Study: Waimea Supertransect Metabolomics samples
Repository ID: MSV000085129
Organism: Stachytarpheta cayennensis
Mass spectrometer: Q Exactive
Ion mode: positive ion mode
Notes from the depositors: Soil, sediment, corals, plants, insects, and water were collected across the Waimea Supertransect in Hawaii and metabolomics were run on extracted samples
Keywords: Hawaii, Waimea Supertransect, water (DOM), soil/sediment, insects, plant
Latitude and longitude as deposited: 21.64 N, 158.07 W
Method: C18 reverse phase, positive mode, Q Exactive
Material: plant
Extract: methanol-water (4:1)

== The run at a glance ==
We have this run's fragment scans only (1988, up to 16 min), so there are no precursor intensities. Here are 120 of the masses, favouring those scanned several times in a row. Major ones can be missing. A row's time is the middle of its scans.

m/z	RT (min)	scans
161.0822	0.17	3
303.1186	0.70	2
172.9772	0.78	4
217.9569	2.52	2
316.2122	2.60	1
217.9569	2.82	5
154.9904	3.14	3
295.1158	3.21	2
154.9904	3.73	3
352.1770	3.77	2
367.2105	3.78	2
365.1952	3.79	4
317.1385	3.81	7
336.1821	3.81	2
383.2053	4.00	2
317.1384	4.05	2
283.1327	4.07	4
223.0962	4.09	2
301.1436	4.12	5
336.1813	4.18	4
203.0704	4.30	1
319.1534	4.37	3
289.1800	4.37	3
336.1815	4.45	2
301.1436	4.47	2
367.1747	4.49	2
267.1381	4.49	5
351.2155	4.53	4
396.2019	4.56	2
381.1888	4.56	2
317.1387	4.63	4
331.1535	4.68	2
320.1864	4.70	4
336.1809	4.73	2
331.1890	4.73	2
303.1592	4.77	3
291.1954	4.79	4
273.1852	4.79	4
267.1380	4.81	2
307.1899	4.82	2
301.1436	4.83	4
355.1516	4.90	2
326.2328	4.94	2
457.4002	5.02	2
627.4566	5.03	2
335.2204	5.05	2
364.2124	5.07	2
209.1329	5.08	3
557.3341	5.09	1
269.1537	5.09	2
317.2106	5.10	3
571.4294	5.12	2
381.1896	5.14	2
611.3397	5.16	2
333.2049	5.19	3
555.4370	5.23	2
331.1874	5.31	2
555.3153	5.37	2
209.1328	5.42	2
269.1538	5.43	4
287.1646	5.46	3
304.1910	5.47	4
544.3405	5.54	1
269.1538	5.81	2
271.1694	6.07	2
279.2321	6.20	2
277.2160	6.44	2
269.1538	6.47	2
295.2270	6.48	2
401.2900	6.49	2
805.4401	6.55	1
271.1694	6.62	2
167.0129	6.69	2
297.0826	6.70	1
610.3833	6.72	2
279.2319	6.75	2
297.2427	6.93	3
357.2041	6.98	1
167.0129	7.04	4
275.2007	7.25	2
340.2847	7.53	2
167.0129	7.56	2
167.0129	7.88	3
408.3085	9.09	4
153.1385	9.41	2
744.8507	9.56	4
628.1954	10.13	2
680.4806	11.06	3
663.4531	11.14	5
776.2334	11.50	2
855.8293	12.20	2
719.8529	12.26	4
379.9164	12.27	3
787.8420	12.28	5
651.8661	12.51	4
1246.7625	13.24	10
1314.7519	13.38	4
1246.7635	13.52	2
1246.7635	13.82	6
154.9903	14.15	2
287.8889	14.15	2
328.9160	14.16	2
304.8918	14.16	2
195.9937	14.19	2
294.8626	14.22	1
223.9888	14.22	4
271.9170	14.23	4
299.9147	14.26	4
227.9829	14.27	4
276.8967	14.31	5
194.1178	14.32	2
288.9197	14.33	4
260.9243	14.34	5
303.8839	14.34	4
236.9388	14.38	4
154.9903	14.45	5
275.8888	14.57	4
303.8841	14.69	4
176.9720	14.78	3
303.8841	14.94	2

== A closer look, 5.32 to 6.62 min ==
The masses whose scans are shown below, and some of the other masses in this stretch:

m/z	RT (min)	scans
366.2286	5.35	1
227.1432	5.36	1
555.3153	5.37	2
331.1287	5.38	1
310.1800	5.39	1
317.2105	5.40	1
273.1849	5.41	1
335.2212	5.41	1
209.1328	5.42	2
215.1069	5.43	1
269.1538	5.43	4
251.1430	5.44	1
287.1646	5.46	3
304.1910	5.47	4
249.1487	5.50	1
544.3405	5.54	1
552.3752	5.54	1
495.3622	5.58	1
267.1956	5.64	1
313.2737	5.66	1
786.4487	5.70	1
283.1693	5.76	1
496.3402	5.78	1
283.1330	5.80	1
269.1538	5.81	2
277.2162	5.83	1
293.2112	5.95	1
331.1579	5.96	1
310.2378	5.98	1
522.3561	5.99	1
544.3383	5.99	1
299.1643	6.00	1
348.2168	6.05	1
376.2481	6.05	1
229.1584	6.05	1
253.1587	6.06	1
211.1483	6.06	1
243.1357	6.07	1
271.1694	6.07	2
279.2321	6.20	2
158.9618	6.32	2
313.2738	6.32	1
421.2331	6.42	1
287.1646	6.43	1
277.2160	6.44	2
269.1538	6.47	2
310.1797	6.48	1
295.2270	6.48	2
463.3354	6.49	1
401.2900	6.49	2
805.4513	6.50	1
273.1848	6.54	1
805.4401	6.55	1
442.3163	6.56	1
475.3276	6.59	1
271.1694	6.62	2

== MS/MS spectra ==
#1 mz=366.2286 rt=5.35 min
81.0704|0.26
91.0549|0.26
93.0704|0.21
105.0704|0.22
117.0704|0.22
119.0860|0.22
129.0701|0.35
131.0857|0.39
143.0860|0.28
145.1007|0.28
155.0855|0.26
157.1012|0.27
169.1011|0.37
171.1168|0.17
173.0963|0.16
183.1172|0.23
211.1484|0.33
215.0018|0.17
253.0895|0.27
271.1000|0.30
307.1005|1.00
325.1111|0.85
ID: Composition C20H32NO5+; not identified further. Estimated probability 0.95.
Annotated peaks: 81.0704 = C6H9+; 91.0549 = C7H7+; 93.0704 = C7H9+; 105.0704 = C8H9+; 117.0704 = C9H9+; 119.0860 = C9H11+; 129.0701 = C10H9+; 131.0857 = C10H11+; 143.0860 = C11H11+; 155.0855 = C12H11+; 157.1012 = C12H13+; 169.1011 = C13H13+; 171.1168 = C13H15+; 173.0963 = C12H13O+; 183.1172 = C14H15+

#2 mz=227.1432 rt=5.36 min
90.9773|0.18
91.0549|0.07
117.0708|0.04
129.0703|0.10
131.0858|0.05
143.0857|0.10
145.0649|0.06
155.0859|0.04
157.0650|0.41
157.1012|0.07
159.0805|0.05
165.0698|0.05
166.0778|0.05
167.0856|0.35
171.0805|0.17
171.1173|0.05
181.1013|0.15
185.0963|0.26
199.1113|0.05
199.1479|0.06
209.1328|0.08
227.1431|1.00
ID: Composition C16H19O+; not identified further. Estimated probability 1.00.
Annotated peaks: 91.0549 = C7H7+; 117.0708 = C9H9+; 129.0703 = C10H9+; 131.0858 = C10H11+; 143.0857 = C11H11+; 145.0649 = C10H9O+; 155.0859 = C12H11+; 157.0650 = C11H9O+; 157.1012 = C12H13+; 159.0805 = C11H11O+; 165.0698 = C13H9+; 166.0778 = C13H10+•; 167.0856 = C13H11+; 171.0805 = C12H11O+; 171.1173 = C13H15+; 181.1013 = C14H13+; 185.0963 = C13H13O+; 199.1479 = C15H19+; 209.1328 = C16H17+; 227.1431 = precursor

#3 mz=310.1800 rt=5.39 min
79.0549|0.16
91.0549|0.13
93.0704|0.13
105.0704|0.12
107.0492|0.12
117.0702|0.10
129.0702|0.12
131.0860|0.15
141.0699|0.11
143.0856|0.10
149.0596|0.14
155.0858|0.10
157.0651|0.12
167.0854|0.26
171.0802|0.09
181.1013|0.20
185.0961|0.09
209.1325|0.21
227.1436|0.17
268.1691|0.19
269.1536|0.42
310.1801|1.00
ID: Tentative composition C20H24NO2+. Estimated probability 0.53.
Annotated peaks: 79.0549 = C6H7+; 91.0549 = C7H7+; 93.0704 = C7H9+; 105.0704 = C8H9+; 107.0492 = C7H7O+; 117.0702 = C9H9+; 129.0702 = C10H9+; 131.0860 = C10H11+; 141.0699 = C11H9+; 143.0856 = C11H11+; 149.0596 = C9H9O2+; 155.0858 = C12H11+; 157.0651 = C11H9O+; 167.0854 = C13H11+; 171.0802 = C12H11O+; 181.1013 = C14H13+; 185.0961 = C13H13O+; 209.1325 = C16H17+; 227.1436 = C16H19O+; 268.1691 = C18H22NO+; 269.1536 = C18H21O2+; 310.1801 = precursor

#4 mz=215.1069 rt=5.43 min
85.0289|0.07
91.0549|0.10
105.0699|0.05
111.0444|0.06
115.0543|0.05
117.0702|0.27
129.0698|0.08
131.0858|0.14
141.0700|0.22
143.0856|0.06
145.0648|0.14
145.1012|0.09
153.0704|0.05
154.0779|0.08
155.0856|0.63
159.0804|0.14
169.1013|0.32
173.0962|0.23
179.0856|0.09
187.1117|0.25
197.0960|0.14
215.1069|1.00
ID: Composition C14H15O2+; not identified further. Estimated probability 1.00.
Annotated peaks: 85.0289 = C4H5O2+; 91.0549 = C7H7+; 105.0699 = C8H9+; 111.0444 = C6H7O2+; 115.0543 = C9H7+; 117.0702 = C9H9+; 129.0698 = C10H9+; 131.0858 = C10H11+; 141.0700 = C11H9+; 143.0856 = C11H11+; 145.0648 = C10H9O+; 145.1012 = C11H13+; 153.0704 = C12H9+; 154.0779 = C12H10+•; 155.0856 = C12H11+; 159.0804 = C11H11O+; 169.1013 = C13H13+; 173.0962 = C12H13O+; 179.0856 = C14H11+; 187.1117 = C13H15O+; 197.0960 = C14H13O+; 215.1069 = precursor

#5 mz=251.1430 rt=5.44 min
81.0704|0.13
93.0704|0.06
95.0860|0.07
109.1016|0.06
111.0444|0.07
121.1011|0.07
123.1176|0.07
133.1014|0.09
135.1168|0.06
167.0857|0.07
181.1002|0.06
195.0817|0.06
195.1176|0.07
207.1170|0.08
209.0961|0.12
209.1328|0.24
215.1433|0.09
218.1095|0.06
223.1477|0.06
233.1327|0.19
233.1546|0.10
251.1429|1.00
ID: Composition C18H19O+; not identified further. Estimated probability 0.98.
Annotated peaks: 81.0704 = C6H9+; 93.0704 = C7H9+; 95.0860 = C7H11+; 109.1016 = C8H13+; 121.1011 = C9H13+; 133.1014 = C10H13+; 135.1168 = C10H15+; 167.0857 = C13H11+; 195.0817 = C14H11O+; 195.1176 = C15H15+; 207.1170 = C16H15+; 209.0961 = C15H13O+; 209.1328 = C16H17+; 218.1095 = C17H14+•; 233.1327 = C18H17+; 251.1429 = precursor

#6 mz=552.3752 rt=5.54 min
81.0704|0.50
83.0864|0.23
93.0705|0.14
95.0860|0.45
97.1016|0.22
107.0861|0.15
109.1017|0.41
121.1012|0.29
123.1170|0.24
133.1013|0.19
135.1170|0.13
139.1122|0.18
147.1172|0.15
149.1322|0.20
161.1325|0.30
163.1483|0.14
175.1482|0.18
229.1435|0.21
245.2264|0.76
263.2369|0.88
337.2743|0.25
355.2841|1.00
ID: Tentative composition C28H50N5O6+. This spectrum alone may not be enough to confirm it. Estimated probability 0.67.
Annotated peaks: 81.0704 = C6H9+; 83.0864 = C6H11+; 93.0705 = C7H9+; 95.0860 = C7H11+; 97.1016 = C7H13+; 107.0861 = C8H11+; 109.1017 = C8H13+; 121.1012 = C9H13+; 123.1170 = C9H15+; 133.1013 = C10H13+; 135.1170 = C10H15+; 139.1122 = C9H15O+; 147.1172 = C11H15+; 149.1322 = C11H17+; 161.1325 = C12H17+; 163.1483 = C12H19+; 175.1482 = C13H19+; 229.1435 = C12H21O4+; 245.2264 = C18H29+; 337.2743 = C21H37O3+
Structure candidates for C28H49N5O6 [M+H]+, most likely first: 0.21 CC(C)CC(N)C(=O)N1CCCC1C(=O)NC(CC(C)C)C(=O)N1CCCC1C(=O)NC(CC(C)C)C(=O)O; 0.07 CCC(C)C(N)C(=O)N1CCCC1C(=O)NC(C(=O)N1CCCC1C(=O)NC(C(=O)O)C(C)CC)C(C)CC (in silico); 0.72 none of these

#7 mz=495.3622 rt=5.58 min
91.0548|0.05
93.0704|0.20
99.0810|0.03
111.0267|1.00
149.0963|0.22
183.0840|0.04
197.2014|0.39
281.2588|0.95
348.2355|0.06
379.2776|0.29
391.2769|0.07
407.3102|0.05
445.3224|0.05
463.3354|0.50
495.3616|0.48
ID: Tentative composition C28H51N2O3S+. Estimated probability 0.53.
Annotated peaks: 91.0548 = C7H7+; 93.0704 = C7H9+; 111.0267 = C6H7S+; 149.0963 = C10H13O+; 183.0840 = C10H15OS+; 197.2014 = C12H25N2+; 281.2588 = C17H33N2O+; 348.2355 = C21H34NOS+; 379.2776 = C22H39N2OS+; 407.3102 = C24H43N2OS+; 463.3354 = C27H47N2O2S+; 495.3616 = precursor

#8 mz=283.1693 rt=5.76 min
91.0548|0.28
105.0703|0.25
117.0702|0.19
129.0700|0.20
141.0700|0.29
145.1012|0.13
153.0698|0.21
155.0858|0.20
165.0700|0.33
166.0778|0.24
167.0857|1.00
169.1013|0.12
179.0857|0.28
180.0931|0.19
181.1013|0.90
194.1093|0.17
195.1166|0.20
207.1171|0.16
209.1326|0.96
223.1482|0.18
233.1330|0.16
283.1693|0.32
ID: Composition C19H23O2+; not identified further. Estimated probability 1.00.
Annotated peaks: 91.0548 = C7H7+; 105.0703 = C8H9+; 117.0702 = C9H9+; 129.0700 = C10H9+; 141.0700 = C11H9+; 145.1012 = C11H13+; 153.0698 = C12H9+; 155.0858 = C12H11+; 165.0700 = C13H9+; 166.0778 = C13H10+•; 167.0857 = C13H11+; 169.1013 = C13H13+; 179.0857 = C14H11+; 180.0931 = C14H12+•; 181.1013 = C14H13+; 194.1093 = C15H14+•; 195.1166 = C15H15+; 207.1171 = C16H15+; 209.1326 = C16H17+; 223.1482 = C17H19+; 233.1330 = C18H17+; 283.1693 = precursor

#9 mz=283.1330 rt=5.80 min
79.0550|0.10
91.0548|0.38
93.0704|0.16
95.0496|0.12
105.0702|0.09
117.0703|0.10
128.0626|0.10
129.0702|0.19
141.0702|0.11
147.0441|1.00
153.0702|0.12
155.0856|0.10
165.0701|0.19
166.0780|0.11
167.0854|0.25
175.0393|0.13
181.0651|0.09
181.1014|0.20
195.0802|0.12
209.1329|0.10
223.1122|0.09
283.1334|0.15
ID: Composition C18H19O3+; not identified further. Estimated probability 0.98.
Annotated peaks: 79.0550 = C6H7+; 91.0548 = C7H7+; 93.0704 = C7H9+; 95.0496 = C6H7O+; 105.0702 = C8H9+; 117.0703 = C9H9+; 128.0626 = C10H8+•; 129.0702 = C10H9+; 141.0702 = C11H9+; 147.0441 = C9H7O2+; 153.0702 = C12H9+; 155.0856 = C12H11+; 165.0701 = C13H9+; 166.0780 = C13H10+•; 167.0854 = C13H11+; 175.0393 = C10H7O3+; 181.0651 = C13H9O+; 181.1014 = C14H13+; 195.0802 = C14H11O+; 209.1329 = C16H17+; 223.1122 = C16H15O+; 283.1334 = precursor

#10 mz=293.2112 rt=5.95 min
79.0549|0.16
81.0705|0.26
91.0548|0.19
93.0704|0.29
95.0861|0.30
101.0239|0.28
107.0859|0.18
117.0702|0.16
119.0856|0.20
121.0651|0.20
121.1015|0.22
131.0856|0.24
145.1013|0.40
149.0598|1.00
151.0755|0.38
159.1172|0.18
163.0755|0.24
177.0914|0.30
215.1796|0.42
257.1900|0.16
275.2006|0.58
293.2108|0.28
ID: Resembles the [M+H]+ spectrum of 9a-hydroxy-3,4a,5-trimethyl-5,6,7,8,8a,9-hexahydro-4H-benzo[f][1]benzofuran-2-one (CC1=C2CC3(C)C(C)CCCC3CC2(O)OC1=O, m/z 251.1642); the precursor differs by +C3H6. Likely C18H28O3, observed as [M+H]+. The link is tentative.
Annotated peaks: 79.0549 = C6H7+; 81.0705 = C6H9+; 91.0548 = C7H7+; 93.0704 = C7H9+; 95.0861 = C7H11+; 107.0859 = C8H11+; 117.0702 = C9H9+; 119.0856 = C9H11+; 121.0651 = C8H9O+; 121.1015 = C9H13+; 131.0856 = C10H11+; 145.1013 = C11H13+; 149.0598 = C9H9O2+; 151.0755 = C9H11O2+; 159.1172 = C12H15+; 163.0755 = C10H11O2+; 177.0914 = C11H13O2+; 257.1900 = C18H25O+; 275.2006 = C18H27O2+; 293.2108 = precursor

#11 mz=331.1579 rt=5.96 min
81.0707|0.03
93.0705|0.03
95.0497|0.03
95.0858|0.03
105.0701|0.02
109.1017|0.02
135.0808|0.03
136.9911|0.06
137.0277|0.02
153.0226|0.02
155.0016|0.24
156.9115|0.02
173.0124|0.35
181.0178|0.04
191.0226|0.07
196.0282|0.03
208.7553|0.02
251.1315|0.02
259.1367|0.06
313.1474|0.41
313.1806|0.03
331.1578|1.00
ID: Mass differences fit H2O to 313.1474. Low-mass fragments fit 109.1017 C8H13+, 105.0701 C8H9+, 95.0858 C7H11+, 95.0497 C6H7O+, 93.0705 C7H9+, 81.0707 C6H9+. No formula scored well. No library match.

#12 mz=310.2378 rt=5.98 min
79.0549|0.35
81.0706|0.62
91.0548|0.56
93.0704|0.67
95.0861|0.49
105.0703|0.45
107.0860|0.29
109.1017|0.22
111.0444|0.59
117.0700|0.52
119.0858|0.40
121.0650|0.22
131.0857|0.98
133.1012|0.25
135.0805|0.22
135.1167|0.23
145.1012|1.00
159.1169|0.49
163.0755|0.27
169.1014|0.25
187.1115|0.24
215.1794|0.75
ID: Elutes with scan 10, and together they fit one molecule, C18H28O3, as [M+H]+ there and [M+NH4]+ here. So this ion is probably C18H32NO3+.
Annotated peaks: 79.0549 = C6H7+; 81.0706 = C6H9+; 91.0548 = C7H7+; 93.0704 = C7H9+; 95.0861 = C7H11+; 105.0703 = C8H9+; 107.0860 = C8H11+; 109.1017 = C8H13+; 111.0444 = C6H7O2+; 117.0700 = C9H9+; 119.0858 = C9H11+; 121.0650 = C8H9O+; 131.0857 = C10H11+; 133.1012 = C10H13+; 135.0805 = C9H11O+; 135.1167 = C10H15+; 145.1012 = C11H13+; 159.1169 = C12H15+; 163.0755 = C10H11O2+; 169.1014 = C13H13+; 215.1794 = C16H23+

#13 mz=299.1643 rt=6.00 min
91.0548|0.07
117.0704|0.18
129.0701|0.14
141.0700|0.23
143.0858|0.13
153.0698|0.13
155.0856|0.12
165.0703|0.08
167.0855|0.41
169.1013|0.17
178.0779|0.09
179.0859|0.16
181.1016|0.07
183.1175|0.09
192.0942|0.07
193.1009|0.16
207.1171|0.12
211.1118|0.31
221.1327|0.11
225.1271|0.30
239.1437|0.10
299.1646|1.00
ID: Composition C19H23O3+; not identified further. Estimated probability 0.99.
Annotated peaks: 91.0548 = C7H7+; 117.0704 = C9H9+; 129.0701 = C10H9+; 141.0700 = C11H9+; 143.0858 = C11H11+; 153.0698 = C12H9+; 155.0856 = C12H11+; 165.0703 = C13H9+; 167.0855 = C13H11+; 169.1013 = C13H13+; 178.0779 = C14H10+•; 179.0859 = C14H11+; 181.1016 = C14H13+; 183.1175 = C14H15+; 192.0942 = C15H12+•; 193.1009 = C15H13+; 207.1171 = C16H15+; 211.1118 = C15H15O+; 221.1327 = C17H17+; 225.1271 = C16H17O+; 239.1437 = C17H19O+; 299.1646 = precursor

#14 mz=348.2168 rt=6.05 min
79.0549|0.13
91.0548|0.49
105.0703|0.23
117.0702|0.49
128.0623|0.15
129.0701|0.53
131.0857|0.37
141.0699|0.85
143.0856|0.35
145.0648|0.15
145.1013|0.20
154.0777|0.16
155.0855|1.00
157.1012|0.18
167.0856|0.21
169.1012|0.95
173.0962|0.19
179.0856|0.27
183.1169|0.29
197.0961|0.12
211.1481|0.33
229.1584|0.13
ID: Composition C20H30NO4+; not identified further. Estimated probability 1.00.
Annotated peaks: 79.0549 = C6H7+; 91.0548 = C7H7+; 105.0703 = C8H9+; 117.0702 = C9H9+; 128.0623 = C10H8+•; 129.0701 = C10H9+; 131.0857 = C10H11+; 141.0699 = C11H9+; 143.0856 = C11H11+; 145.0648 = C10H9O+; 145.1013 = C11H13+; 154.0777 = C12H10+•; 155.0855 = C12H11+; 157.1012 = C12H13+; 167.0856 = C13H11+; 169.1012 = C13H13+; 173.0962 = C12H13O+; 179.0856 = C14H11+; 183.1169 = C14H15+; 211.1481 = C16H19+; 229.1584 = C16H21O+

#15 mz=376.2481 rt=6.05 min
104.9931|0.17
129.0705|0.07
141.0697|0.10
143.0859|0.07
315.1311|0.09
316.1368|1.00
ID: Low-mass fragments fit 143.0859 C11H11+, 141.0697 C11H9+, 129.0705 C10H9+. No formula scored well. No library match.

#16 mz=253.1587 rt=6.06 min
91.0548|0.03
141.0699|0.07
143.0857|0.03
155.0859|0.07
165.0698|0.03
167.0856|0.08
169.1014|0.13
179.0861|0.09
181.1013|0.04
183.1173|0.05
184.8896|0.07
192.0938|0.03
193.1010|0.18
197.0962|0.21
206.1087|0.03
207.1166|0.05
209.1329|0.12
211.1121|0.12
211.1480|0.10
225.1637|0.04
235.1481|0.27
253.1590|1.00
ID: Composition C18H21O+; not identified further. Estimated probability 0.99.
Annotated peaks: 91.0548 = C7H7+; 141.0699 = C11H9+; 143.0857 = C11H11+; 155.0859 = C12H11+; 165.0698 = C13H9+; 167.0856 = C13H11+; 169.1014 = C13H13+; 179.0861 = C14H11+; 181.1013 = C14H13+; 183.1173 = C14H15+; 193.1010 = C15H13+; 197.0962 = C14H13O+; 206.1087 = C16H14+•; 207.1166 = C16H15+; 209.1329 = C16H17+; 211.1121 = C15H15O+; 211.1480 = C16H19+; 225.1637 = C17H21+; 235.1481 = C18H19+; 253.1590 = precursor

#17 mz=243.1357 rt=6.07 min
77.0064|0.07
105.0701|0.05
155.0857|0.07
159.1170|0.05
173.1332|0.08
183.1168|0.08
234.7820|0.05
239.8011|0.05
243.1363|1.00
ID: Ion C14H20NaO2+, likely [M+Na]+ of C14H20O2; structure open. Estimated probability 0.70.
Annotated peaks: 105.0701 = C8H9+; 155.0857 = C12H11+; 159.1170 = C12H15+; 173.1332 = C13H17+; 183.1168 = C14H15+; 243.1363 = precursor
Structure candidates for C14H20O2 [M+Na]+, most likely first: 0.28 2-Phenylethyl hexanoate, CCCCCC(=O)OCCc1ccccc1; 0.06 C=C1CC=CCC2C1CCC2(C)OC(C)=O; 0.66 none of these

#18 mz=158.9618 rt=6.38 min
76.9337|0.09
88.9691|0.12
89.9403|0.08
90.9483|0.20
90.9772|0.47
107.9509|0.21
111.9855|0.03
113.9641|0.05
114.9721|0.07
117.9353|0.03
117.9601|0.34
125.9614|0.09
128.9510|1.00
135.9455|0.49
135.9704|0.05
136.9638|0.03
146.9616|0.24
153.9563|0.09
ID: Reads as salt cluster ion. Estimated probability 0.80.

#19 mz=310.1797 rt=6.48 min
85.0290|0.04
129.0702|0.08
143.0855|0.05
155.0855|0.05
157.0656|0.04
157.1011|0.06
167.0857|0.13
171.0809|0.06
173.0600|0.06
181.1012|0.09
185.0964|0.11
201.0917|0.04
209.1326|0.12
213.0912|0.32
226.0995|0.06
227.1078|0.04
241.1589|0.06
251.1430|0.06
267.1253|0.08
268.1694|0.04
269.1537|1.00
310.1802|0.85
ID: Composition C20H24NO2+; not identified further. Estimated probability 0.98.
Annotated peaks: 85.0290 = C4H5O2+; 129.0702 = C10H9+; 143.0855 = C11H11+; 155.0855 = C12H11+; 157.0656 = C11H9O+; 157.1011 = C12H13+; 167.0857 = C13H11+; 171.0809 = C12H11O+; 173.0600 = C11H9O2+; 181.1012 = C14H13+; 185.0964 = C13H13O+; 201.0917 = C13H13O2+; 209.1326 = C16H17+; 213.0912 = C14H13O2+; 227.1078 = C15H15O2+; 241.1589 = C17H21O+; 251.1430 = C18H19O+; 268.1694 = C18H22NO+; 269.1537 = C18H21O2+; 310.1802 = precursor

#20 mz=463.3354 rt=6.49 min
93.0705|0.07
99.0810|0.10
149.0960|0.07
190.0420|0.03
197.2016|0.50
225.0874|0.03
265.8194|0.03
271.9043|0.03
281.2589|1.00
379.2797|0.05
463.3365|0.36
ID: Low-mass fragments fit 99.0810 C6H11O+, 93.0705 C7H9+. No formula scored well. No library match.

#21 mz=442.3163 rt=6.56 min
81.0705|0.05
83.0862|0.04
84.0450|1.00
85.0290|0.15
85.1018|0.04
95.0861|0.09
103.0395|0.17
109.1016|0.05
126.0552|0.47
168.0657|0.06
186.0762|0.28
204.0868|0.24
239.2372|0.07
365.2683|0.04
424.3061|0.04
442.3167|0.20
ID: Composition C24H44NO6+; not identified further. Estimated probability 1.00.
Annotated peaks: 81.0705 = C6H9+; 83.0862 = C6H11+; 84.0450 = C4H6NO+; 85.0290 = C4H5O2+; 85.1018 = C6H13+; 95.0861 = C7H11+; 103.0395 = C4H7O3+; 109.1016 = C8H13+; 126.0552 = C6H8NO2+; 168.0657 = C8H10NO3+; 186.0762 = C8H12NO4+; 204.0868 = C8H14NO5+; 239.2372 = C16H31O+; 424.3061 = C24H42NO5+; 442.3167 = precursor
Structure candidates, most likely first: 0.10 CCCCCCCCCCCCCCCC(=O)N(C(C)=O)C1C(O)OC(CO)C(O)C1O as [M+H-H2O]+ (in silico); 0.03 CCCCCCCCCCCCCCCC(=O)OCC(O)COC(=O)C1CCC(=O)N1 as [M+H]+; 0.87 none of these

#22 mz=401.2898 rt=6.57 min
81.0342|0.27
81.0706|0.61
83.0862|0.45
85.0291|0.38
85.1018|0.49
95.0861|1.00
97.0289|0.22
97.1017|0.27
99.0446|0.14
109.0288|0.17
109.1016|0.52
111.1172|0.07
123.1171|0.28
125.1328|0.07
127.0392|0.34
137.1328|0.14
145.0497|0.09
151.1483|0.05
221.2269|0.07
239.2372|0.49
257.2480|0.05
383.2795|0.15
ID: Composition C22H41O6+; not identified further. Estimated probability 1.00.
Annotated peaks: 81.0342 = C5H5O+; 81.0706 = C6H9+; 83.0862 = C6H11+; 85.0291 = C4H5O2+; 85.1018 = C6H13+; 95.0861 = C7H11+; 97.0289 = C5H5O2+; 97.1017 = C7H13+; 99.0446 = C5H7O2+; 109.0288 = C6H5O2+; 109.1016 = C8H13+; 111.1172 = C8H15+; 123.1171 = C9H15+; 125.1328 = C9H17+; 127.0392 = C6H7O3+; 137.1328 = C10H17+; 145.0497 = C6H9O4+; 151.1483 = C11H19+; 221.2269 = C16H29+; 239.2372 = C16H31O+; 257.2480 = C16H33O2+; 383.2795 = C22H39O5+

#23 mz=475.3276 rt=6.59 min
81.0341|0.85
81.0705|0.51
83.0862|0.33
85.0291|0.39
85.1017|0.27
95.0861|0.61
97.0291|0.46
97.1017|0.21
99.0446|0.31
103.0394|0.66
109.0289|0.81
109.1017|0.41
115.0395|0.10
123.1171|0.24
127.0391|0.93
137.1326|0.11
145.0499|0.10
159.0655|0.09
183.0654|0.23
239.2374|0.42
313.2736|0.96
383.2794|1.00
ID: Tentative composition C25H47O8+. This ion alone may not settle the call. Estimated probability 0.53.
Annotated peaks: 81.0341 = C5H5O+; 81.0705 = C6H9+; 83.0862 = C6H11+; 85.0291 = C4H5O2+; 85.1017 = C6H13+; 95.0861 = C7H11+; 97.0291 = C5H5O2+; 97.1017 = C7H13+; 99.0446 = C5H7O2+; 103.0394 = C4H7O3+; 109.0289 = C6H5O2+; 109.1017 = C8H13+; 115.0395 = C5H7O3+; 123.1171 = C9H15+; 127.0391 = C6H7O3+; 137.1326 = C10H17+; 145.0499 = C6H9O4+; 159.0655 = C7H11O4+; 183.0654 = C9H11O4+; 239.2374 = C16H31O+; 313.2736 = C19H37O3+; 383.2794 = C22H39O5+

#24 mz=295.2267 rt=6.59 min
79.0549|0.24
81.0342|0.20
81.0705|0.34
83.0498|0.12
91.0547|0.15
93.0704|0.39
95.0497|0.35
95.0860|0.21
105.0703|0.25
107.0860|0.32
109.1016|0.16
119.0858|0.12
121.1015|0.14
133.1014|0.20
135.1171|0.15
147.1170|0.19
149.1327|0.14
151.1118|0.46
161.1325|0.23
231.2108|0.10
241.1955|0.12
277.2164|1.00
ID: Tentatively the lipid FA 18:3;O (C18H30O3, [M+H]+). Estimated probability 0.55.
Annotated peaks: 79.0549 = C6H7+; 81.0342 = C5H5O+; 81.0705 = C6H9+; 83.0498 = C5H7O+; 91.0547 = C7H7+; 93.0704 = C7H9+; 95.0497 = C6H7O+; 95.0860 = C7H11+; 105.0703 = C8H9+; 107.0860 = C8H11+; 109.1016 = C8H13+; 119.0858 = C9H11+; 121.1015 = C9H13+; 133.1014 = C10H13+; 135.1171 = C10H15+; 147.1170 = C11H15+; 149.1327 = C11H17+; 151.1118 = C10H15O+; 161.1325 = C12H17+; 231.2108 = C17H27+; 241.1955 = C18H25+; 277.2164 = C18H29O2+

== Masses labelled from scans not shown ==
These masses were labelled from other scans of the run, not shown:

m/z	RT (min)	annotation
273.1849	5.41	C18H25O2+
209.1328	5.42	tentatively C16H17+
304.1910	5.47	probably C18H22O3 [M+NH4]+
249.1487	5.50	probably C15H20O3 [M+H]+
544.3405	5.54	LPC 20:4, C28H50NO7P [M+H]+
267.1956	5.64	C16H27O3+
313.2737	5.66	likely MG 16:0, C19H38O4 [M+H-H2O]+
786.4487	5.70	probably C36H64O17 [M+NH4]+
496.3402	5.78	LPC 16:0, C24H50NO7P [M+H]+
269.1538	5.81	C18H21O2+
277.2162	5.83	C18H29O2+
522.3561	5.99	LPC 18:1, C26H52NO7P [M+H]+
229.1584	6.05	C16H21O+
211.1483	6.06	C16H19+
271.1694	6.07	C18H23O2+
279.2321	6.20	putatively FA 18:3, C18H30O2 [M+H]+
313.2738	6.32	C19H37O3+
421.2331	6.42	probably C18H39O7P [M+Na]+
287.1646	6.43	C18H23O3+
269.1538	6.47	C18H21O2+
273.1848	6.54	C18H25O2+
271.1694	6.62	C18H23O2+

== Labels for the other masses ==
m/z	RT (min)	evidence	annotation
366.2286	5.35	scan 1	C20H32NO5+
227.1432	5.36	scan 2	C16H19O+
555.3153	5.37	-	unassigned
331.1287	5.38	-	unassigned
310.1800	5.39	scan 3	tentatively C20H24NO2+
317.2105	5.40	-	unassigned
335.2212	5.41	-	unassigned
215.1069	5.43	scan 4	C14H15O2+
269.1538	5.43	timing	probably [M+H-H2O]+ of the molecule that gives 304.1910 (C18H22O3)
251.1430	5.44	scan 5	C18H19O+
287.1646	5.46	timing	probably [M+H]+ of the molecule that gives 304.1910 (C18H22O3)
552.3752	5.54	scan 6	tentatively C28H50N5O6+
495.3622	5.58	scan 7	tentatively C28H51N2O3S+
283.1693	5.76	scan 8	C19H23O2+
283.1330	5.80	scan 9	C18H19O3+
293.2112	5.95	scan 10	probably C18H28O3 [M+H]+
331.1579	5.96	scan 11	unassigned
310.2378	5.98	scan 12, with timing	probably [M+NH4]+ of the molecule that gives 293.2112 (C18H28O3)
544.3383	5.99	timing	probably [M+Na]+ of the molecule that gives 522.3561 (LPC 18:1)
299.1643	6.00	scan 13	C19H23O3+
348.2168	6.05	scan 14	C20H30NO4+
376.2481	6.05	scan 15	unassigned
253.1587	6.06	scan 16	C18H21O+
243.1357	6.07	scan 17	probably C14H20O2 [M+Na]+
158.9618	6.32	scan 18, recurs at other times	probably a salt cluster ion (perhaps background, or a peak's tail)
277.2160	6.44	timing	probably [M+H-H2O]+ of the molecule that gives 295.2270 (tentatively FA 18:3;O)
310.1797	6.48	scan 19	C20H24NO2+
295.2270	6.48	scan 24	tentatively FA 18:3;O, C18H30O3 [M+H]+
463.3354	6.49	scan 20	unassigned
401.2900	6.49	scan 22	C22H41O6+
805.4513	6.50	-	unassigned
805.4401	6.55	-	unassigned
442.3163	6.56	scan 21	C24H44NO6+
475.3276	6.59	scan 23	tentatively C25H47O8+

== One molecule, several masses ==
- At 5.47 min, 3 masses probably come from one molecule, C18H22O3: 304.1910 [M+NH4]+, 287.1646 [M+H]+ and 269.1538 [M+H-H2O]+.
- At 5.95 min, 2 masses probably come from one molecule, C18H28O3: 293.2112 [M+H]+ and 310.2378 [M+NH4]+.
- At 5.99 min, 2 masses probably come from one molecule, LPC 18:1 (C26H52NO7P): 522.3561 [M+H]+ and 544.3383 [M+Na]+.
- At 6.48 min, 2 masses probably come from one molecule, tentatively FA 18:3;O (C18H30O3): 295.2270 [M+H]+ and 277.2160 [M+H-H2O]+.